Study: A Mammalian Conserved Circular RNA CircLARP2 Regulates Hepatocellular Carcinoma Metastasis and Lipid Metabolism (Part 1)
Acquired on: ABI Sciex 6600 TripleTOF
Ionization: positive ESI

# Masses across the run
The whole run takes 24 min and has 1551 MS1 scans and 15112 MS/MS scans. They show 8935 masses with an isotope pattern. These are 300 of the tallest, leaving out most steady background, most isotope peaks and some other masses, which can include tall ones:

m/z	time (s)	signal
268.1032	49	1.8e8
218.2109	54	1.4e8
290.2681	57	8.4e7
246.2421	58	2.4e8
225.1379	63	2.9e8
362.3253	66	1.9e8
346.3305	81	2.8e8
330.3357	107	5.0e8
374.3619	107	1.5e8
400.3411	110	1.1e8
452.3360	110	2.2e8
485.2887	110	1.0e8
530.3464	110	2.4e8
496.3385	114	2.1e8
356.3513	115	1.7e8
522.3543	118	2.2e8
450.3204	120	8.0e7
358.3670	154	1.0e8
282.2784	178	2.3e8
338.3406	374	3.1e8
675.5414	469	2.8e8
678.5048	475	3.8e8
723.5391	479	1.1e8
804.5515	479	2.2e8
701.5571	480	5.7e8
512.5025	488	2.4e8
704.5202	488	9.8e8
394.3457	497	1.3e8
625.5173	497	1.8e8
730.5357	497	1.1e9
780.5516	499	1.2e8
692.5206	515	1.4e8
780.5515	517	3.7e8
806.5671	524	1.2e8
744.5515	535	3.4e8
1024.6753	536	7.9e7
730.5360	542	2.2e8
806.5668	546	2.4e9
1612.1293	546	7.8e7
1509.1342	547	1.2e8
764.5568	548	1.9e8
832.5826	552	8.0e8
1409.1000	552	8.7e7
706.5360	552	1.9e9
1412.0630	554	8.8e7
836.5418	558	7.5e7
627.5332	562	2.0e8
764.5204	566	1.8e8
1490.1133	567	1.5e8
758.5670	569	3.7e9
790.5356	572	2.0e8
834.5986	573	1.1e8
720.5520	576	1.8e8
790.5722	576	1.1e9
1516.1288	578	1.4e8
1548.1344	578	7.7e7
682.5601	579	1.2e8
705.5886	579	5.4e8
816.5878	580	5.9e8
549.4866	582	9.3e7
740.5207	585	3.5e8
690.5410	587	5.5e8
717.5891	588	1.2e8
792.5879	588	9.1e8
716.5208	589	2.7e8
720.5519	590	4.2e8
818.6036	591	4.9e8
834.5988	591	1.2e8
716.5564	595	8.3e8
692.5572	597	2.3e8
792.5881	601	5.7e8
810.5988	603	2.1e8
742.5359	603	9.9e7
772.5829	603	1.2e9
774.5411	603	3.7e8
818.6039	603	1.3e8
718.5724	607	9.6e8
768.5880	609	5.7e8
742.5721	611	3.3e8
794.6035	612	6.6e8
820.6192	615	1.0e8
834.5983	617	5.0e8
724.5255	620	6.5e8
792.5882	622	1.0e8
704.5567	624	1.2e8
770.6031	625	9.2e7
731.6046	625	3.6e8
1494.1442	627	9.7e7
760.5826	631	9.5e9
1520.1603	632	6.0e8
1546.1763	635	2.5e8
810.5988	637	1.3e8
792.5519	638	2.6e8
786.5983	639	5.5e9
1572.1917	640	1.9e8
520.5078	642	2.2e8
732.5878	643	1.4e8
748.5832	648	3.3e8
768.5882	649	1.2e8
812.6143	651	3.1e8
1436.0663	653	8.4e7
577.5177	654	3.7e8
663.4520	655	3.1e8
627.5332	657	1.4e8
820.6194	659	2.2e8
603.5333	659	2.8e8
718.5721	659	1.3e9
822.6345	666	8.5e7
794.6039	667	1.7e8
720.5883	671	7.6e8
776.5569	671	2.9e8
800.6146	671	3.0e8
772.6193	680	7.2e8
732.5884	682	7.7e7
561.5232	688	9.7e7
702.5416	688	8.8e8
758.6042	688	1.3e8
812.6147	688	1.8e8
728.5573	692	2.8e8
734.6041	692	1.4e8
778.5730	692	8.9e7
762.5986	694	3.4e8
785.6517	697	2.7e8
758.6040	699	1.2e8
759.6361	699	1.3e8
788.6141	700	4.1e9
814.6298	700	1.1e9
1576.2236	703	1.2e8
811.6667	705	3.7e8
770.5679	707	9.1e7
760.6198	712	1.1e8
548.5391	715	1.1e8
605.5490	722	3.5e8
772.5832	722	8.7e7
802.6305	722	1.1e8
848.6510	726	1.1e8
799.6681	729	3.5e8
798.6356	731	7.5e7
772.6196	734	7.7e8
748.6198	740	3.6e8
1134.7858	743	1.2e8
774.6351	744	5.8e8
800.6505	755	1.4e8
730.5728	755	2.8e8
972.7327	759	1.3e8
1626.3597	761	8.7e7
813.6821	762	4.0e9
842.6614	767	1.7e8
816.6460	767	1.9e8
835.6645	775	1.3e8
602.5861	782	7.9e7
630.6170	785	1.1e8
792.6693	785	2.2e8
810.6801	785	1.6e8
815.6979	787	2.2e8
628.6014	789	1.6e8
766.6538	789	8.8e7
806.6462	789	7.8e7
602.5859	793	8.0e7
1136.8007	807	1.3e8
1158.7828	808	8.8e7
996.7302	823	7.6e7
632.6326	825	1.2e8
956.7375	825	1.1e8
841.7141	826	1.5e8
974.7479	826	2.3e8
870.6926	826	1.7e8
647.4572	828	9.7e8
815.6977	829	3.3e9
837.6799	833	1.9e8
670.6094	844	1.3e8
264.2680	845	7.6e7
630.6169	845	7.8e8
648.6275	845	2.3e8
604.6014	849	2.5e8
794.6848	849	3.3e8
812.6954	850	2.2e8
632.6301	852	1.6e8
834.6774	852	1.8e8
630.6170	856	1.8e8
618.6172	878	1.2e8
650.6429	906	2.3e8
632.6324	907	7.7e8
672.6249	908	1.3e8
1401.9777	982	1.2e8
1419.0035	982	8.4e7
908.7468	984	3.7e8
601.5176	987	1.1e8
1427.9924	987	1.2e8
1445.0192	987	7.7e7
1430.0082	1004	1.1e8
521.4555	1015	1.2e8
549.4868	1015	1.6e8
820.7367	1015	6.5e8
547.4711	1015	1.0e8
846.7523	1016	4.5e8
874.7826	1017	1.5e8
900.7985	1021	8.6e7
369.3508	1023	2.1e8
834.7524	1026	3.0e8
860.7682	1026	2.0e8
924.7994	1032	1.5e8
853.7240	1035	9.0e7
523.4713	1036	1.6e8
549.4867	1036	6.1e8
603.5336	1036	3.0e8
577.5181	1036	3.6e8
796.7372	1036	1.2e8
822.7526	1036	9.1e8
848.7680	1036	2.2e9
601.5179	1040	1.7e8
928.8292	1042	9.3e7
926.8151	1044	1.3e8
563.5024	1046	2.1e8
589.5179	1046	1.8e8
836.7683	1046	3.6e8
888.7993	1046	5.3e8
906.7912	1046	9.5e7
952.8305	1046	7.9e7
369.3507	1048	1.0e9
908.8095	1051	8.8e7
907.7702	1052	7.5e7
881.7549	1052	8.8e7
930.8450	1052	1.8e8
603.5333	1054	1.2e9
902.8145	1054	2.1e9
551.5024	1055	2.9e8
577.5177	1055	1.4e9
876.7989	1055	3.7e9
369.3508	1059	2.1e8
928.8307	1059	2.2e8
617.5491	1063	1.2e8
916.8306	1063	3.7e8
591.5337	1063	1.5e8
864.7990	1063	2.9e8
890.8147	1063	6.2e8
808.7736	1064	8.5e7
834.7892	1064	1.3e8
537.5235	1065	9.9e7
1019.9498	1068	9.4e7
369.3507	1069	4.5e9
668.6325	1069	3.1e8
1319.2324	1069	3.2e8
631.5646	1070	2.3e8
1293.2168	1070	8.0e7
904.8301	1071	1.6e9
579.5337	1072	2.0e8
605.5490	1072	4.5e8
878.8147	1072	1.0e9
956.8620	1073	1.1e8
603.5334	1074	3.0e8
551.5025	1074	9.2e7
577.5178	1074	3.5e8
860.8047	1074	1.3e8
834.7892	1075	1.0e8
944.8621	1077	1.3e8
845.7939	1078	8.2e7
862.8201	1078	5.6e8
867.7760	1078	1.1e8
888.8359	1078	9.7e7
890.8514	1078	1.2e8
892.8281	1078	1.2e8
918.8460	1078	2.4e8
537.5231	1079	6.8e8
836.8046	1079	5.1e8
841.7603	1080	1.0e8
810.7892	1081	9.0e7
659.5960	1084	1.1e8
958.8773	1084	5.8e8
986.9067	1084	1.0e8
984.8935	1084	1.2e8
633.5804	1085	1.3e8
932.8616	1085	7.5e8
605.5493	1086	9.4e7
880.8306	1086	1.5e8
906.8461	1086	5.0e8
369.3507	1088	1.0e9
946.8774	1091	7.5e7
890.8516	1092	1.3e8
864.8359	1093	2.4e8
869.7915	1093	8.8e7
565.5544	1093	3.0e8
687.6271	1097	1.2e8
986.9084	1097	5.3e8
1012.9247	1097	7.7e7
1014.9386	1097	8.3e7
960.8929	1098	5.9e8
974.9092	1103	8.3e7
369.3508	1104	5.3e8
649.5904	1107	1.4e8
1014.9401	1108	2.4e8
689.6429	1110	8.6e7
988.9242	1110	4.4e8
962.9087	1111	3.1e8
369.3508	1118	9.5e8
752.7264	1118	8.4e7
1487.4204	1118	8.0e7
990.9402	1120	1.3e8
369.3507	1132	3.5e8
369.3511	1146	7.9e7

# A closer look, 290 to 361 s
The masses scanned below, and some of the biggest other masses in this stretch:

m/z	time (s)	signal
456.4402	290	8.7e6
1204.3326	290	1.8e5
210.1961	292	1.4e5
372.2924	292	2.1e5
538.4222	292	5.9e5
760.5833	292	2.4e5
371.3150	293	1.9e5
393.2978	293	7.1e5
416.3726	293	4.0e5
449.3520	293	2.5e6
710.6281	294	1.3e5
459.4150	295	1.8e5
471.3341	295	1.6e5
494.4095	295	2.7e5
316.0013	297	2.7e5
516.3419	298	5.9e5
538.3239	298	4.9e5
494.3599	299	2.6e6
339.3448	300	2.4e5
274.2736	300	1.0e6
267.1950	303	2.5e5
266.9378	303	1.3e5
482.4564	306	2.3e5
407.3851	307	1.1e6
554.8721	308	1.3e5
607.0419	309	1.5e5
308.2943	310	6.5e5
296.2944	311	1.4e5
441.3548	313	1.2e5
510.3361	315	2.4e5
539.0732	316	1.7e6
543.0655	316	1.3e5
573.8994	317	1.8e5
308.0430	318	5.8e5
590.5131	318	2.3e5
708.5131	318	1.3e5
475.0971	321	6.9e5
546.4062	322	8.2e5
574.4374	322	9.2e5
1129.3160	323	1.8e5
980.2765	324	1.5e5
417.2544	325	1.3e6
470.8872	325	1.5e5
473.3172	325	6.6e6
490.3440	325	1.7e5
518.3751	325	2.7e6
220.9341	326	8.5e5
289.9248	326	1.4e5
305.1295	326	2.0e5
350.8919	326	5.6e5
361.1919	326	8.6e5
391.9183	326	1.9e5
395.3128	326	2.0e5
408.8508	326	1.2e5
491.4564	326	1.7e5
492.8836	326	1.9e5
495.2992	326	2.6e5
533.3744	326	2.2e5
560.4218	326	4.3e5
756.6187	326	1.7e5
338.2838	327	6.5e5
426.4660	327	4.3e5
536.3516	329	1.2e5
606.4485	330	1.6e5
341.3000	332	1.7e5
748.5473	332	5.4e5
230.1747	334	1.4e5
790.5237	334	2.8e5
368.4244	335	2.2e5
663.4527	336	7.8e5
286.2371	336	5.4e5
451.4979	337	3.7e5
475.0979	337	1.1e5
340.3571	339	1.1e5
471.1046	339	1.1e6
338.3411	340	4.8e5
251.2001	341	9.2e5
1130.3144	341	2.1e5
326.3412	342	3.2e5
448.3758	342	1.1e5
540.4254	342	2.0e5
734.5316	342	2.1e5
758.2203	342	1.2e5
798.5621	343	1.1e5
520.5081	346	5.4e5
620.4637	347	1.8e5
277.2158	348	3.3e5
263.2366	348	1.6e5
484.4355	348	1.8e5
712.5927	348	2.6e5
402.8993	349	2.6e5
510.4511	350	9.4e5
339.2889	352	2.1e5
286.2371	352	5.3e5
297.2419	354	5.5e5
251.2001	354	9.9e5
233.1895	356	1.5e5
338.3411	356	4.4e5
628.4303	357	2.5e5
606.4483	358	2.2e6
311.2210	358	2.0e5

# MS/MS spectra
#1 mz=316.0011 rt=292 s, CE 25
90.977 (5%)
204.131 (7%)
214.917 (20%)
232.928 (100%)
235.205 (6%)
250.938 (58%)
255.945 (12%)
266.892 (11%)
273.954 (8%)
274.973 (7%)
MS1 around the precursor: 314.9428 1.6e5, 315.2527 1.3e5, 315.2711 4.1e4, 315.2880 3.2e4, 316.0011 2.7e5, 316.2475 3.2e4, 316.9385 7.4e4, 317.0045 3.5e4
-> Likely inorganic or metal-containing ion.

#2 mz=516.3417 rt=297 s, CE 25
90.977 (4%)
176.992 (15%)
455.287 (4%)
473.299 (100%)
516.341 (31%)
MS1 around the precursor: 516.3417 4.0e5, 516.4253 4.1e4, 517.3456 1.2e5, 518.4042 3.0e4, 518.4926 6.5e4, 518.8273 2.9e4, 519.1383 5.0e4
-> Probably LPE O-20:1, C25H52NO6P, as [M+Na]+.
Fragment ions: 176.992 C3H7NaO5P+; 473.299 C23H47NaO6P+ loss of C2H5N; 516.341 C25H52NNaO6P+ (precursor)

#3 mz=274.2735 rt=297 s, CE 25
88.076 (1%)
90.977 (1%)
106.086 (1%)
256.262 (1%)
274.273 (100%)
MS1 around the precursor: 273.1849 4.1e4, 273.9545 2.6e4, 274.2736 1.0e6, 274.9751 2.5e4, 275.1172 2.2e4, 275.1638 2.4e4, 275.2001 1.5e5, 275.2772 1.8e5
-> Ion formula C16H36NO2+; adduct and structure open. This scan alone may not settle the call.

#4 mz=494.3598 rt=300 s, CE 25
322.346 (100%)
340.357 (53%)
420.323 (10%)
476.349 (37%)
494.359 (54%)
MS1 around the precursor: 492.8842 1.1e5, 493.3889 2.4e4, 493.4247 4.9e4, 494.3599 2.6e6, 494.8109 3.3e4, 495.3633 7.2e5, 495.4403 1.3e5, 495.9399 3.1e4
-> Appears at about the same time as scan 2, and the two masses fit one molecule, C25H52NO6P, as [M+Na]+ there and [M+H]+ here. [M+H]+ of LPE O-20:1, C25H52NO6P.
Fragment ions: 322.346 C22H44N+ loss of C3H9O6P; 340.357 C22H46NO+ loss of C3H7O5P; 420.323 C22H47NO4P+ loss of C3H6O2; 476.349 C25H51NO5P+ loss of H2O; 494.359 C25H53NO6P+ (precursor)

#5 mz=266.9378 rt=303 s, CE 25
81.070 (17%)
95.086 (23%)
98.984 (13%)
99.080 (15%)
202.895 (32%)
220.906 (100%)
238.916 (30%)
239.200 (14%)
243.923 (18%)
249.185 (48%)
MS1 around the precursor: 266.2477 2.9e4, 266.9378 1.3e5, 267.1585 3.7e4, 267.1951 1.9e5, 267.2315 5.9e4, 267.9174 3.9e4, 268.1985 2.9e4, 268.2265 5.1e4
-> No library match. No formula scored well. The spectrum may be mixed.

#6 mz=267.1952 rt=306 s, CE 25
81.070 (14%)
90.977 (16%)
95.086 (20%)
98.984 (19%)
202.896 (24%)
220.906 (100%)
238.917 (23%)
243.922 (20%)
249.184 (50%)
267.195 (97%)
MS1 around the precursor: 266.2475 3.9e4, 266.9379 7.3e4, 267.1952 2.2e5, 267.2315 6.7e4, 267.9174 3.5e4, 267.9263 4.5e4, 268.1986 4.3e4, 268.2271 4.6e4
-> Ion formula C16H27O3+; adduct and structure open. This scan alone may not settle the call.

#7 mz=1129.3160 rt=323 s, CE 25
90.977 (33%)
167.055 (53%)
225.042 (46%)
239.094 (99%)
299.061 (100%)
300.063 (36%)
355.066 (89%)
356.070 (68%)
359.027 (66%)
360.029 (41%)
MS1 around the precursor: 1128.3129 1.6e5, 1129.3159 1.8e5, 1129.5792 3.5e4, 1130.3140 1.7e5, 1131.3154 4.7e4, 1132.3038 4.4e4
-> Likely siloxane background ion.

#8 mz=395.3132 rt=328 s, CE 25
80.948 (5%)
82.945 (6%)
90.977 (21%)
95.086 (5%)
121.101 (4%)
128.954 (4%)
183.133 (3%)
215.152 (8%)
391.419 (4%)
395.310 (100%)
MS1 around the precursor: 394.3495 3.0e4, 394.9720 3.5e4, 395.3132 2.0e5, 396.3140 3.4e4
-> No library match. No formula scored well. Low-mass fragments fit 121.101 C9H13+, 95.086 C7H11+.

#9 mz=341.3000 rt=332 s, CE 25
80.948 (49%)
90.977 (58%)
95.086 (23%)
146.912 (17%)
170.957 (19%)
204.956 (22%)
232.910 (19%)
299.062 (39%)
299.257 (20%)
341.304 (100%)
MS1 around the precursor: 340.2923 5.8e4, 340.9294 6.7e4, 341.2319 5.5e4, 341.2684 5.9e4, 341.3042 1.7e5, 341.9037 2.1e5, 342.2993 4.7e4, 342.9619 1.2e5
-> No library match. No formula scored well. Low-mass fragments fit 95.086 C7H11+.

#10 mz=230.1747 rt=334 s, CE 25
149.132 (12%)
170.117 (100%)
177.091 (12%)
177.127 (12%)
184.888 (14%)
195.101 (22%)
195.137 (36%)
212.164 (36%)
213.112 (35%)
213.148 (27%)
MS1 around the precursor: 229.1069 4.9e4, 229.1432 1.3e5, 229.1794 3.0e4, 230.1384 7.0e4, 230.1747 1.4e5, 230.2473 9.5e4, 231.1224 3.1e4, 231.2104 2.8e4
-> Ion formula C12H24NO3+; adduct and structure open.
Fragment ions: 149.132 C11H17+; 170.117 C9H16NO2+ loss of C3H8O; 177.127 C12H17O+ loss of 2 H2O + NH3; 195.137 C12H19O2+ loss of H2O + NH3; 212.164 C12H22NO2+ loss of H2O; 213.148 C12H21O3+ loss of NH3

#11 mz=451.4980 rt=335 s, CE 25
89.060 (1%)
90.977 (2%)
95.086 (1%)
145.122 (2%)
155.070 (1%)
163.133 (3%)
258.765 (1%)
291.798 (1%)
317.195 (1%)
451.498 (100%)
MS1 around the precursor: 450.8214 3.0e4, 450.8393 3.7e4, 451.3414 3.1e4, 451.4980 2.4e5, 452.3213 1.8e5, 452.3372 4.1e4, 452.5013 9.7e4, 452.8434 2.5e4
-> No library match. No formula scored well. Low-mass fragments fit 163.133 C8H19O3+, 95.086 C7H11+, 89.060 C4H9O2+. Possible markers: 89.060 (polyethylene glycol unit).

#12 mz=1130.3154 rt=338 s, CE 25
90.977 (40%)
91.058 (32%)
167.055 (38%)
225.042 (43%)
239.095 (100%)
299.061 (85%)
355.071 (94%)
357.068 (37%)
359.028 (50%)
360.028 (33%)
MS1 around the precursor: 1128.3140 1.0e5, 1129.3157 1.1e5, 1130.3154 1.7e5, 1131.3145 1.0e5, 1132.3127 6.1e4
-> Likely siloxane background ion.

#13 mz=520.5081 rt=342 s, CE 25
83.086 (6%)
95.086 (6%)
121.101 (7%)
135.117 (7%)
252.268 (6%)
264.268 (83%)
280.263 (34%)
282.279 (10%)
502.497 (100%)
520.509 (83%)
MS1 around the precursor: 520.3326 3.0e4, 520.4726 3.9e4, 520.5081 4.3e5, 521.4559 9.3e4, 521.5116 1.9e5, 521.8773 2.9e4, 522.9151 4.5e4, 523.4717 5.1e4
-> Level 3: Cer 18:1;O2/16:0 | C34H67NO3 | [M+H-H2O]+.
Fragment ions: 83.086 C6H11+; 95.086 C7H11+; 121.101 C9H13+; 135.117 C10H15+; 252.268 C17H34N+; 264.268 C18H34N+; 280.263 C18H34NO+; 282.279 C18H36NO+; 502.497 C34H64NO+ loss of H2O; 520.509 C34H66NO2+ (precursor)

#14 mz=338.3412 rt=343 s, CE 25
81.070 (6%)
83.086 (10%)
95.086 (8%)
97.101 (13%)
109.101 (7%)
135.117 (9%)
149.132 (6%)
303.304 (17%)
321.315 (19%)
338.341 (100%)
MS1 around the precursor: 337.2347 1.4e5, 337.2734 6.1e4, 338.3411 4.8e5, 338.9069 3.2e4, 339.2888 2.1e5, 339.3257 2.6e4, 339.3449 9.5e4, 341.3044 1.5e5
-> C22H44NO+; most likely C22H43NO as [M+H]+. No structure assigned.
Fragment ions: 81.070 C6H9+; 83.086 C6H11+; 95.086 C7H11+; 97.101 C7H13+; 109.101 C8H13+; 135.117 C10H15+; 149.132 C11H17+; 303.304 C22H39+ loss of H2O + NH3; 321.315 C22H41O+ loss of NH3; 338.341 C22H44NO+ (precursor)

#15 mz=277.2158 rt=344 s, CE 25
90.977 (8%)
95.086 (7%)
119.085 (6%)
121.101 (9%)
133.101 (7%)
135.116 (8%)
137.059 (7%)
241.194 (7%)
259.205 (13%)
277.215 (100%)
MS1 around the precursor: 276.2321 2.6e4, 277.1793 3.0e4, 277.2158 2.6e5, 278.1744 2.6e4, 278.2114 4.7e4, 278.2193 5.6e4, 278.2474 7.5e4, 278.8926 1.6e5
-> Ion formula C18H29O2+; adduct and structure open.
Fragment ions: 95.086 C7H11+ loss of C11H18O2; 119.085 C9H11+ loss of C9H18O2; 121.101 C9H13+ loss of C9H16O2; 133.101 C10H13+ loss of C8H16O2; 135.116 C10H15+ loss of C8H14O2; 137.059 C8H9O2+ loss of C10H20; 259.205 C18H27O+ loss of H2O; 277.215 C18H29O2+ (precursor)

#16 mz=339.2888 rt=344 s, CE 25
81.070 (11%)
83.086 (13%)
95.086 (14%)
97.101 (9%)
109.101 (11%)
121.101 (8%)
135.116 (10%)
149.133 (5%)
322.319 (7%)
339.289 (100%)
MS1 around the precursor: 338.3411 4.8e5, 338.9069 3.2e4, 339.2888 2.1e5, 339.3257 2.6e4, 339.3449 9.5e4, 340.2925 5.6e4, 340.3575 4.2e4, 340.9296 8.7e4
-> Ion formula C21H39O3+; adduct and structure open. Class: Glycerolipids.
Fragment ions: 81.070 C6H9+; 83.086 C6H11+; 95.086 C7H11+; 97.101 C7H13+; 109.101 C8H13+; 121.101 C9H13+; 135.116 C10H15+; 149.133 C11H17+ loss of C10H22O3; 339.289 C21H39O3+ (precursor)

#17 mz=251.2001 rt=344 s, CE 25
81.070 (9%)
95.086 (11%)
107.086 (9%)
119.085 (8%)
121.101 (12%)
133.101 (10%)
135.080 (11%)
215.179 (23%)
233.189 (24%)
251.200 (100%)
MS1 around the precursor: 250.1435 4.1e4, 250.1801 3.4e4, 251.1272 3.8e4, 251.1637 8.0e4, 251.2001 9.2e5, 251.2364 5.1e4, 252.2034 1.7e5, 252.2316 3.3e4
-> Ion formula C16H27O2+; adduct and structure open.
Fragment ions: 81.070 C6H9+ loss of C10H18O2; 95.086 C7H11+ loss of C9H16O2; 107.086 C8H11+ loss of C8H16O2; 119.085 C9H11+ loss of C7H16O2; 121.101 C9H13+ loss of C7H14O2; 133.101 C10H13+ loss of C6H14O2; 135.080 C9H11O+ loss of C7H16O; 215.179 C16H23+ loss of 2 H2O; 233.189 C16H25O+ loss of H2O; 251.200 C16H27O2+ (precursor)

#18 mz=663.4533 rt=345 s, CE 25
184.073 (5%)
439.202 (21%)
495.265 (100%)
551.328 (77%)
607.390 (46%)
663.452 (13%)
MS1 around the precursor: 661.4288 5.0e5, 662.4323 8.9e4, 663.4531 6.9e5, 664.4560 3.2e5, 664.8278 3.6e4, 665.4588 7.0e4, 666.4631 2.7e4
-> C42H63O4P, seen as [M+H]+. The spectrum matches Tris(2,4-di-tert-butylphenyl)phosphate, CC(C)(C)c1cc(C(C)(C)C)ccc1OP(=O)(Oc1ccc(C(C)(C)C)cc1C(C)(C)C)Oc1ccc(C(C)(C)C)cc1C(C)(C)C (MSI level 2). Compound class: Organic phosphoric acids and derivatives.
Fragment ions: 439.202 C26H32O4P+; 495.265 C30H40O4P+ loss of C12H24; 551.328 C34H48O4P+ loss of C8H16; 607.390 C38H56O4P+ loss of C4H8; 663.452 C42H64O4P+ (precursor)

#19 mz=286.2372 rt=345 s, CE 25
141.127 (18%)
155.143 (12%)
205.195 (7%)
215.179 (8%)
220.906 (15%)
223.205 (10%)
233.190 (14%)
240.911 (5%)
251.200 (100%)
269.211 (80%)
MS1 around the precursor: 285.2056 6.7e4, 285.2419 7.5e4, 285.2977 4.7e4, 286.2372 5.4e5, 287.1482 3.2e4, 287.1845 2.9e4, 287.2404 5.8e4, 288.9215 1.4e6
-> C16H32NO3+; most likely C16H28O3 as [M+NH4]+. No structure assigned.
Fragment ions: 141.127 C9H17O+ loss of C7H15NO2; 155.143 C10H19O+ loss of C6H13NO2; 205.195 C15H25+; 215.179 C16H23+; 223.205 C15H27O+ loss of CH5NO2; 233.190 C16H25O+ loss of 2 H2O + NH3; 251.200 C16H27O2+ loss of H2O + NH3; 269.211 C16H29O3+ loss of NH3

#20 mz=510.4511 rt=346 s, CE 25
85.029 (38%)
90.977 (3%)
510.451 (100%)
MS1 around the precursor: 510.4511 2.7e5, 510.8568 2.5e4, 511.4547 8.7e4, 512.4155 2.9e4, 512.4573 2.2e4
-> Level 3: CAR 24:1 | C31H59NO4 | [M+H]+.
Fragment ions: 85.029 C4H5O2+; 510.451 C31H60NO4+ (precursor)

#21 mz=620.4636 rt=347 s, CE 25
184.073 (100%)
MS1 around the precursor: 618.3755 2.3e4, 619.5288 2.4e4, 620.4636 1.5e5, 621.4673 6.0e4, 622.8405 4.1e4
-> [M+H]+ of PC O-25:1, C33H66NO7P.
Fragment ions: 184.073 C5H15NO4P+

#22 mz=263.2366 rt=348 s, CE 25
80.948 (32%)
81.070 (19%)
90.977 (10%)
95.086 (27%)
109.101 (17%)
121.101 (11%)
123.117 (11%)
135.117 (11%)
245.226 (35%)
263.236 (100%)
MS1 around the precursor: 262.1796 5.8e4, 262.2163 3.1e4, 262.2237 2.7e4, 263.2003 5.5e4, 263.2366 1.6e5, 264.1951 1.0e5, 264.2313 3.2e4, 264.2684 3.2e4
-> Ion formula C18H31O+; adduct and structure open.
Fragment ions: 81.070 C6H9+ loss of C12H22O; 95.086 C7H11+ loss of C11H20O; 109.101 C8H13+ loss of C10H18O; 121.101 C9H13+ loss of C9H18O; 123.117 C9H15+ loss of C9H16O; 135.117 C10H15+ loss of C8H16O; 245.226 C18H29+ loss of H2O; 263.236 C18H31O+ (precursor)

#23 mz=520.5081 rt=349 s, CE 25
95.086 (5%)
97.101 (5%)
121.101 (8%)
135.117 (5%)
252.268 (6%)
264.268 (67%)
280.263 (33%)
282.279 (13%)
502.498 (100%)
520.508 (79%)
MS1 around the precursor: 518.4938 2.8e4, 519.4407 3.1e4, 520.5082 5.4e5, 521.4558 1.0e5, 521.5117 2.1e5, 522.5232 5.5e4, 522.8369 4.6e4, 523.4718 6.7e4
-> [M+H-H2O]+ of Cer 18:1;O2/16:0, C34H67NO3 (rule-based lipid annotation).
Fragment ions: 95.086 C7H11+; 97.101 C7H13+; 121.101 C9H13+; 135.117 C10H15+; 252.268 C17H34N+; 264.268 C18H34N+; 280.263 C18H34NO+; 282.279 C18H36NO+; 502.498 C34H64NO+ loss of H2O; 520.508 C34H66NO2+ (precursor)

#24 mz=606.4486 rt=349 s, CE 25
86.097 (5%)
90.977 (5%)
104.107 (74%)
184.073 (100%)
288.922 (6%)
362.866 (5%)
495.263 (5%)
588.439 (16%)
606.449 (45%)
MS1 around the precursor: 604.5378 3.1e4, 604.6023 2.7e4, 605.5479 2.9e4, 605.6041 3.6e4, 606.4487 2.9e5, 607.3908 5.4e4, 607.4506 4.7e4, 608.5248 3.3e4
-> lysophosphatidylcholine; LPC 24:1; C32H64NO7P; [M+H]+. Double-bond position and branching are not determined.
Fragment ions: 86.097 C5H12N+; 104.107 C5H14NO+; 184.073 C5H15NO4P+; 588.439 C32H63NO6P+ loss of H2O; 606.449 C32H65NO7P+ (precursor)

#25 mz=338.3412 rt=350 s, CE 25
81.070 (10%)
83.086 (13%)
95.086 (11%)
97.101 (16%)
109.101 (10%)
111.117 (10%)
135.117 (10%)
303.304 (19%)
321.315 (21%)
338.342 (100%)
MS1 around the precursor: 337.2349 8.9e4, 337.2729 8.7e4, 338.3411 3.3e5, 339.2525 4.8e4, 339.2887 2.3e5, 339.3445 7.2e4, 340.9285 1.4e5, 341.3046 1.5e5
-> C22H44NO+; most likely C22H43NO as [M+H]+. No structure assigned. Class: Fatty Acyls.
Fragment ions: 81.070 C6H9+; 83.086 C6H11+; 95.086 C7H11+; 97.101 C7H13+; 109.101 C8H13+; 111.117 C8H15+; 135.117 C10H15+; 303.304 C22H39+ loss of H2O + NH3; 321.315 C22H41O+ loss of NH3; 338.342 C22H44NO+ (precursor)

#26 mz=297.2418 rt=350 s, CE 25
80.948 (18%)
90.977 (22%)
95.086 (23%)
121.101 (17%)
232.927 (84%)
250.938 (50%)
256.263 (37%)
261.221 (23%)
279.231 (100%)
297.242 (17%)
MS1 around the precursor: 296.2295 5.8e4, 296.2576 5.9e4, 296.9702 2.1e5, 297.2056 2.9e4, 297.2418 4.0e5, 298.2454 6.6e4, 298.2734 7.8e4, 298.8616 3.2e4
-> Ion formula C18H33O3+; adduct and structure open.
Fragment ions: 95.086 C7H11+; 121.101 C9H13+ loss of C9H20O3; 261.221 C18H29O+ loss of 2 H2O; 279.231 C18H31O2+ loss of H2O; 297.242 C18H33O3+ (precursor)

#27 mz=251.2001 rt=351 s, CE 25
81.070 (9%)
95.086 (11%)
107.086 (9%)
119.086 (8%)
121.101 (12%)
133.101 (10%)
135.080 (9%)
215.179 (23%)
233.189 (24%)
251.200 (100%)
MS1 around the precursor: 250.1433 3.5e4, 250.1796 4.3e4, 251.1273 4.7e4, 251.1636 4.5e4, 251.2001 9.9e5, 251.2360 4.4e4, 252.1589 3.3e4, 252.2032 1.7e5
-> Ion formula C16H27O2+; adduct and structure open.
Fragment ions: 81.070 C6H9+ loss of C10H18O2; 95.086 C7H11+ loss of C9H16O2; 107.086 C8H11+ loss of C8H16O2; 119.086 C9H11+ loss of C7H16O2; 121.101 C9H13+ loss of C7H14O2; 133.101 C10H13+ loss of C6H14O2; 135.080 C9H11O+ loss of C7H16O; 215.179 C16H23+ loss of 2 H2O; 233.189 C16H25O+ loss of H2O; 251.200 C16H27O2+ (precursor)

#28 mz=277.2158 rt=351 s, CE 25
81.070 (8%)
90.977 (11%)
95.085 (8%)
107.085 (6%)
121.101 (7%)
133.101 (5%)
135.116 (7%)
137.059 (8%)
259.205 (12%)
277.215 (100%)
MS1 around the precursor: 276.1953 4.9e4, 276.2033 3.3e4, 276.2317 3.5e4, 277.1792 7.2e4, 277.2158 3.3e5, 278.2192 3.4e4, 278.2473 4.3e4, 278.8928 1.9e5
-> Ion formula C18H29O2+; adduct and structure open.
Fragment ions: 81.070 C6H9+ loss of C12H20O2; 95.085 C7H11+ loss of C11H18O2; 107.085 C8H11+ loss of C10H18O2; 121.101 C9H13+ loss of C9H16O2; 133.101 C10H13+ loss of C8H16O2; 135.116 C10H15+ loss of C8H14O2; 137.059 C8H9O2+ loss of C10H20; 259.205 C18H27O+ loss of H2O; 277.215 C18H29O2+ (precursor)

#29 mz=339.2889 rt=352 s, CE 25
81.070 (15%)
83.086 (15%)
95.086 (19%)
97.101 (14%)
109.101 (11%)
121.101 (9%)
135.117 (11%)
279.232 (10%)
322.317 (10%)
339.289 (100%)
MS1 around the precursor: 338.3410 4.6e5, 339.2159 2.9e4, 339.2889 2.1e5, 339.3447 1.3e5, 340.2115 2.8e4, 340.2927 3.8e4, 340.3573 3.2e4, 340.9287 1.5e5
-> Ion formula C21H39O3+; adduct and structure open. Class: Glycerolipids.
Fragment ions: 81.070 C6H9+; 83.086 C6H11+; 95.086 C7H11+; 97.101 C7H13+; 109.101 C8H13+; 121.101 C9H13+; 135.117 C10H15+; 279.232 C18H31O2+ loss of C3H8O; 339.289 C21H39O3+ (precursor)

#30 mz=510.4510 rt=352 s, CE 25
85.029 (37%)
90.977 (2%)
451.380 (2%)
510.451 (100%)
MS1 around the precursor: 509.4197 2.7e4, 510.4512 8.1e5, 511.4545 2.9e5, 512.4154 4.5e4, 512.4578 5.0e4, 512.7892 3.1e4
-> Level 3: CAR 24:1 | C31H59NO4 | [M+H]+.
Fragment ions: 85.029 C4H5O2+; 451.380 C28H51O4+ loss of C3H9N; 510.451 C31H60NO4+ (precursor)

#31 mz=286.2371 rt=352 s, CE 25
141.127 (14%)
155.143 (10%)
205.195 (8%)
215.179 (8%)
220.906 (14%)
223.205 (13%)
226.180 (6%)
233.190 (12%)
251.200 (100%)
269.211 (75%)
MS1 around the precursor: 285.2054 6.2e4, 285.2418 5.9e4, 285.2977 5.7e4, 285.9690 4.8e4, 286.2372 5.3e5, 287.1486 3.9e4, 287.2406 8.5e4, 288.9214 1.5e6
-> C16H32NO3+; most likely C16H28O3 as [M+NH4]+. No structure assigned.
Fragment ions: 141.127 C9H17O+ loss of C7H15NO2; 155.143 C10H19O+ loss of C6H13NO2; 205.195 C15H25+; 215.179 C16H23+; 223.205 C15H27O+ loss of CH5NO2; 226.180 C13H24NO2+ loss of C3H8O; 233.190 C16H25O+ loss of 2 H2O + NH3; 251.200 C16H27O2+ loss of H2O + NH3; 269.211 C16H29O3+ loss of NH3

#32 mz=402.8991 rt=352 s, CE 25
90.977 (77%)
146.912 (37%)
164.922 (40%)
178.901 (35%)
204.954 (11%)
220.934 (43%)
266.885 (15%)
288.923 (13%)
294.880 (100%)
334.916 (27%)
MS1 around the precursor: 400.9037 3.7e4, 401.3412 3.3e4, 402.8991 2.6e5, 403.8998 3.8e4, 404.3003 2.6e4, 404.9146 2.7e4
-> Likely inorganic or metal-containing ion.

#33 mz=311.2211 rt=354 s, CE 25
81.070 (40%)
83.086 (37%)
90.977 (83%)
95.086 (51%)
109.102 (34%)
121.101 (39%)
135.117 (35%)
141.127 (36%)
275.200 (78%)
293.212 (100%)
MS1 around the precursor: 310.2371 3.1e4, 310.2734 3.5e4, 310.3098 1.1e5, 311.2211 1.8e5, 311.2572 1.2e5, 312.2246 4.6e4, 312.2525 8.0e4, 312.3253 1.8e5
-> Ion formula C18H31O4+; adduct and structure open.
Fragment ions: 81.070 C6H9+; 83.086 C6H11+; 95.086 C7H11+; 109.102 C8H13+; 121.101 C9H13+ loss of C9H18O4; 135.117 C10H15+ loss of C8H16O4; 141.127 C9H17O+ loss of C9H14O3; 275.200 C18H27O2+ loss of 2 H2O; 293.212 C18H29O3+ loss of H2O

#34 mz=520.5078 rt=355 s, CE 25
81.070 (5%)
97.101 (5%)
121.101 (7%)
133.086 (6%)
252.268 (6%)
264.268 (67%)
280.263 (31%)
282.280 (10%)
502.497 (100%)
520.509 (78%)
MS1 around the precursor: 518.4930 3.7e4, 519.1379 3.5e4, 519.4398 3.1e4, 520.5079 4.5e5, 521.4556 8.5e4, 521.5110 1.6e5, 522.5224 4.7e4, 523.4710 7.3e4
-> The fragments point to ceramide: Cer 18:1;O2/16:0, C34H67NO3, [M+H-H2O]+.
Fragment ions: 81.070 C6H9+; 97.101 C7H13+; 121.101 C9H13+; 252.268 C17H34N+; 264.268 C18H34N+; 280.263 C18H34NO+; 282.280 C18H36NO+; 502.497 C34H64NO+ loss of H2O; 520.509 C34H66NO2+ (precursor)

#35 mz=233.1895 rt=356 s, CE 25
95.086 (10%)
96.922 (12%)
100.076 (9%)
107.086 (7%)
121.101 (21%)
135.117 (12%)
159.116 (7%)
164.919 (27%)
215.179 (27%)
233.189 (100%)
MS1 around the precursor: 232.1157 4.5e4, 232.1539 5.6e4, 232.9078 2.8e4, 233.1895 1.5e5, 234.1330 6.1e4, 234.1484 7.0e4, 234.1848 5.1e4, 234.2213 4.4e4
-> Ion formula C16H25O+; adduct and structure open.
Fragment ions: 95.086 C7H11+ loss of C9H14O; 107.086 C8H11+ loss of C8H14O; 121.101 C9H13+ loss of C7H12O; 135.117 C10H15+ loss of C6H10O; 159.116 C12H15+ loss of C4H10O; 215.179 C16H23+ loss of H2O; 233.189 C16H25O+ (precursor)

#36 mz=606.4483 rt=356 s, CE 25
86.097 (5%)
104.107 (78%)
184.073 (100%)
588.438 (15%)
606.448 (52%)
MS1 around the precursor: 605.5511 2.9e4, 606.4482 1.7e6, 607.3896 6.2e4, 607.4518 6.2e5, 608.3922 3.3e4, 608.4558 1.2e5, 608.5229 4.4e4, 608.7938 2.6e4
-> Fragments are those of a lysophosphatidylcholine. Mass fits LPC 24:1, C32H64NO7P, as [M+H]+.
Fragment ions: 86.097 C5H12N+; 104.107 C5H14NO+; 184.073 C5H15NO4P+; 588.438 C32H63NO6P+ loss of H2O; 606.448 C32H65NO7P+ (precursor)

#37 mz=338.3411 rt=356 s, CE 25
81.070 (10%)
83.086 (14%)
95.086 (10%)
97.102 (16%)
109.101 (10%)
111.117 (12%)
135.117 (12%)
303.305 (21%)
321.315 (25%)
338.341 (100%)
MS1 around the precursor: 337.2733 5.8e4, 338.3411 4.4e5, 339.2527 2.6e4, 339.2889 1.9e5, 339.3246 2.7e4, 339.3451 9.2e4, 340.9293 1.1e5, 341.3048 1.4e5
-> C22H44NO+; most likely C22H43NO as [M+H]+. No structure assigned. Class: Fatty Acyls.
Fragment ions: 81.070 C6H9+; 83.086 C6H11+; 95.086 C7H11+; 97.102 C7H13+; 109.101 C8H13+; 111.117 C8H15+; 135.117 C10H15+; 303.305 C22H39+ loss of H2O + NH3; 321.315 C22H41O+ loss of NH3; 338.341 C22H44NO+ (precursor)

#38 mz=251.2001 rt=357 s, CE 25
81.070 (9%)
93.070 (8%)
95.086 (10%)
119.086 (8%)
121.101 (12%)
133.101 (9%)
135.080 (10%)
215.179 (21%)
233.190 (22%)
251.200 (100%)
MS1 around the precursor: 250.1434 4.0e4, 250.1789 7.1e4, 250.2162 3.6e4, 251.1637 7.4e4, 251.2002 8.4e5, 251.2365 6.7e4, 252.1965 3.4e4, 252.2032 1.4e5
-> Ion formula C16H27O2+; adduct and structure open.
Fragment ions: 81.070 C6H9+ loss of C10H18O2; 93.070 C7H9+ loss of C9H18O2; 95.086 C7H11+ loss of C9H16O2; 119.086 C9H11+ loss of C7H16O2; 121.101 C9H13+ loss of C7H14O2; 133.101 C10H13+ loss of C6H14O2; 135.080 C9H11O+ loss of C7H16O; 215.179 C16H23+ loss of 2 H2O; 233.190 C16H25O+ loss of H2O; 251.200 C16H27O2+ (precursor)

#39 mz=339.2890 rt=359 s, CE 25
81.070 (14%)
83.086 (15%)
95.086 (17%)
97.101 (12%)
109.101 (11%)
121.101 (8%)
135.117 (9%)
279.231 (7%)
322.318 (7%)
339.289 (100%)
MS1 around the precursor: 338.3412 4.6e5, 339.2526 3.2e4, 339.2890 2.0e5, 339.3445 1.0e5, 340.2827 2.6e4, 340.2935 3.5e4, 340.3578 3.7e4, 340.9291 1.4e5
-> Ion formula C21H39O3+; adduct and structure open. Class: Glycerolipids.
Fragment ions: 81.070 C6H9+; 83.086 C6H11+; 95.086 C7H11+; 97.101 C7H13+; 109.101 C8H13+; 121.101 C9H13+; 135.117 C10H15+; 279.231 C18H31O2+ loss of C3H8O; 339.289 C21H39O3+ (precursor)

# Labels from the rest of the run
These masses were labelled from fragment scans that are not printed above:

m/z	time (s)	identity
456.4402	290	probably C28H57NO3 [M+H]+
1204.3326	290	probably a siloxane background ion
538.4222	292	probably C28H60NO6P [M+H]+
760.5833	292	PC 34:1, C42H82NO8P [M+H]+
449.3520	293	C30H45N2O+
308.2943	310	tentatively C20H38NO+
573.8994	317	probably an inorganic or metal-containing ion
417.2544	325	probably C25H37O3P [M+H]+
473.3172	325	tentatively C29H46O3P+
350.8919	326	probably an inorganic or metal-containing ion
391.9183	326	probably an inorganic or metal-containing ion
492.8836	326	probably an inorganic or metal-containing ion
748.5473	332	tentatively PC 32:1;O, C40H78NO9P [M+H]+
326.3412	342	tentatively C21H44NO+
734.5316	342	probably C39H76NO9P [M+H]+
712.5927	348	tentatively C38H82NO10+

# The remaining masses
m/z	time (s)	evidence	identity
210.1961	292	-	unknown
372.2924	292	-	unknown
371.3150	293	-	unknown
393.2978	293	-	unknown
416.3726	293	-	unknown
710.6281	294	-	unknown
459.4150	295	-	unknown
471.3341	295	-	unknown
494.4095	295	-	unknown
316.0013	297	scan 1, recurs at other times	probably an inorganic or metal-containing ion (perhaps background, or a peak's tail)
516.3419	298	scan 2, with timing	probably [M+Na]+ of the molecule that gives 494.3599 (LPE O-20:1)
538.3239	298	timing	probably [M+2Na-H]+ of the molecule that gives 494.3599 (LPE O-20:1)
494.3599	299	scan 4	LPE O-20:1, C25H52NO6P [M+H]+
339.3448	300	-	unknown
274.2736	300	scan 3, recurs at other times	probably C16H36NO2+ (perhaps background, or a peak's tail)
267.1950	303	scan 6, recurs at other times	probably C16H27O3+ (perhaps background, or a peak's tail)
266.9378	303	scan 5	unknown
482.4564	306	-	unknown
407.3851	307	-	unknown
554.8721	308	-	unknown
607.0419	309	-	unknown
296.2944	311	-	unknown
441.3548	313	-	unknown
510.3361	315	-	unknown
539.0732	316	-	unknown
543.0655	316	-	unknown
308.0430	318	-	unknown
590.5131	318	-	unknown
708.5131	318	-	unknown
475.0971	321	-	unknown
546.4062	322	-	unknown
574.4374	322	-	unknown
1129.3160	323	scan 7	probably a siloxane background ion
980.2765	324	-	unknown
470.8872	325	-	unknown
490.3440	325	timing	probably [M+NH4]+ of the molecule that gives 473.3172 (tentatively C29H45O3P)
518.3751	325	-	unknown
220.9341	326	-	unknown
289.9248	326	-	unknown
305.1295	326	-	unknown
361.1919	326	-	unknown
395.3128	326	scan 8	unknown
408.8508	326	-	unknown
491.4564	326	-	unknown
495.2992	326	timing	probably [M+Na]+ of the molecule that gives 473.3172 (tentatively C29H45O3P)
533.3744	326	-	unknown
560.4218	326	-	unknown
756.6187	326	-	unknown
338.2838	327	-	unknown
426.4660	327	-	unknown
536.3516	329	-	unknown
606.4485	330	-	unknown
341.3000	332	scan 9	unknown
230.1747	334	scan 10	C12H24NO3+
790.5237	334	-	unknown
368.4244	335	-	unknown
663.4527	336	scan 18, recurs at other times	putatively Tris(2,4-di-tert-butylphenyl)phosphate, C42H63O4P [M+H]+, usually a lab contaminant (perhaps background, or a peak's tail)
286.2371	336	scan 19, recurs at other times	probably C16H28O3 [M+NH4]+ (perhaps background, or a peak's tail)
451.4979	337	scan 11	unknown
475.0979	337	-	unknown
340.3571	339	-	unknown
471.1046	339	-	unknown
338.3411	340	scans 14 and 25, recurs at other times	probably C22H43NO [M+H]+ (perhaps background, or a peak's tail)
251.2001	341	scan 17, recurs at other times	C16H27O2+ (perhaps background, or a peak's tail)
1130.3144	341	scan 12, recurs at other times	probably a siloxane background ion (perhaps background, or a peak's tail)
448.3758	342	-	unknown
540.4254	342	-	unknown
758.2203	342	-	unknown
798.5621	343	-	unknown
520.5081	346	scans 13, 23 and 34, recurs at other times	Cer 18:1;O2/16:0, C34H67NO3 [M+H-H2O]+ (perhaps background, or a peak's tail)
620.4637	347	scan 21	PC O-25:1, C33H66NO7P [M+H]+
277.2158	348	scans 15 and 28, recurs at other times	C18H29O2+ (perhaps background, or a peak's tail)
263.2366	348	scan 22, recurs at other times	C18H31O+ (perhaps background, or a peak's tail)
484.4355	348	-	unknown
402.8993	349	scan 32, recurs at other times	probably an inorganic or metal-containing ion (perhaps background, or a peak's tail)
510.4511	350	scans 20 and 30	CAR 24:1, C31H59NO4 [M+H]+
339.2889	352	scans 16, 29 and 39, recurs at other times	C21H39O3+ (perhaps background, or a peak's tail)
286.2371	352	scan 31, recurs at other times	probably C16H28O3 [M+NH4]+ (perhaps background, or a peak's tail)
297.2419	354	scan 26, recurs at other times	C18H33O3+ (perhaps background, or a peak's tail)
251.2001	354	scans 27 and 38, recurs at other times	C16H27O2+ (perhaps background, or a peak's tail)
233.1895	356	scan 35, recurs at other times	C16H25O+ (perhaps background, or a peak's tail)
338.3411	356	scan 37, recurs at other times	probably C22H43NO [M+H]+ (perhaps background, or a peak's tail)
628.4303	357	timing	probably [M+Na]+ of the molecule that gives 606.4483 (LPC 24:1)
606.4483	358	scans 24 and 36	LPC 24:1, C32H64NO7P [M+H]+
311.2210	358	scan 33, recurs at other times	C18H31O4+ (perhaps background, or a peak's tail)

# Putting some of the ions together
- At 299 s, 3 masses probably come from one molecule, LPE O-20:1 (C25H52NO6P): 494.3599 [M+H]+, 516.3419 [M+Na]+ and 538.3239 [M+2Na-H]+.
- At 325 s, 3 masses probably come from one molecule, C29H45O3P: 473.3172 [M+H]+, 495.2992 [M+Na]+ and 490.3440 [M+NH4]+.
- At 358 s, 2 masses probably come from one molecule, LPC 24:1 (C32H64NO7P): 606.4483 [M+H]+ and 628.4303 [M+Na]+.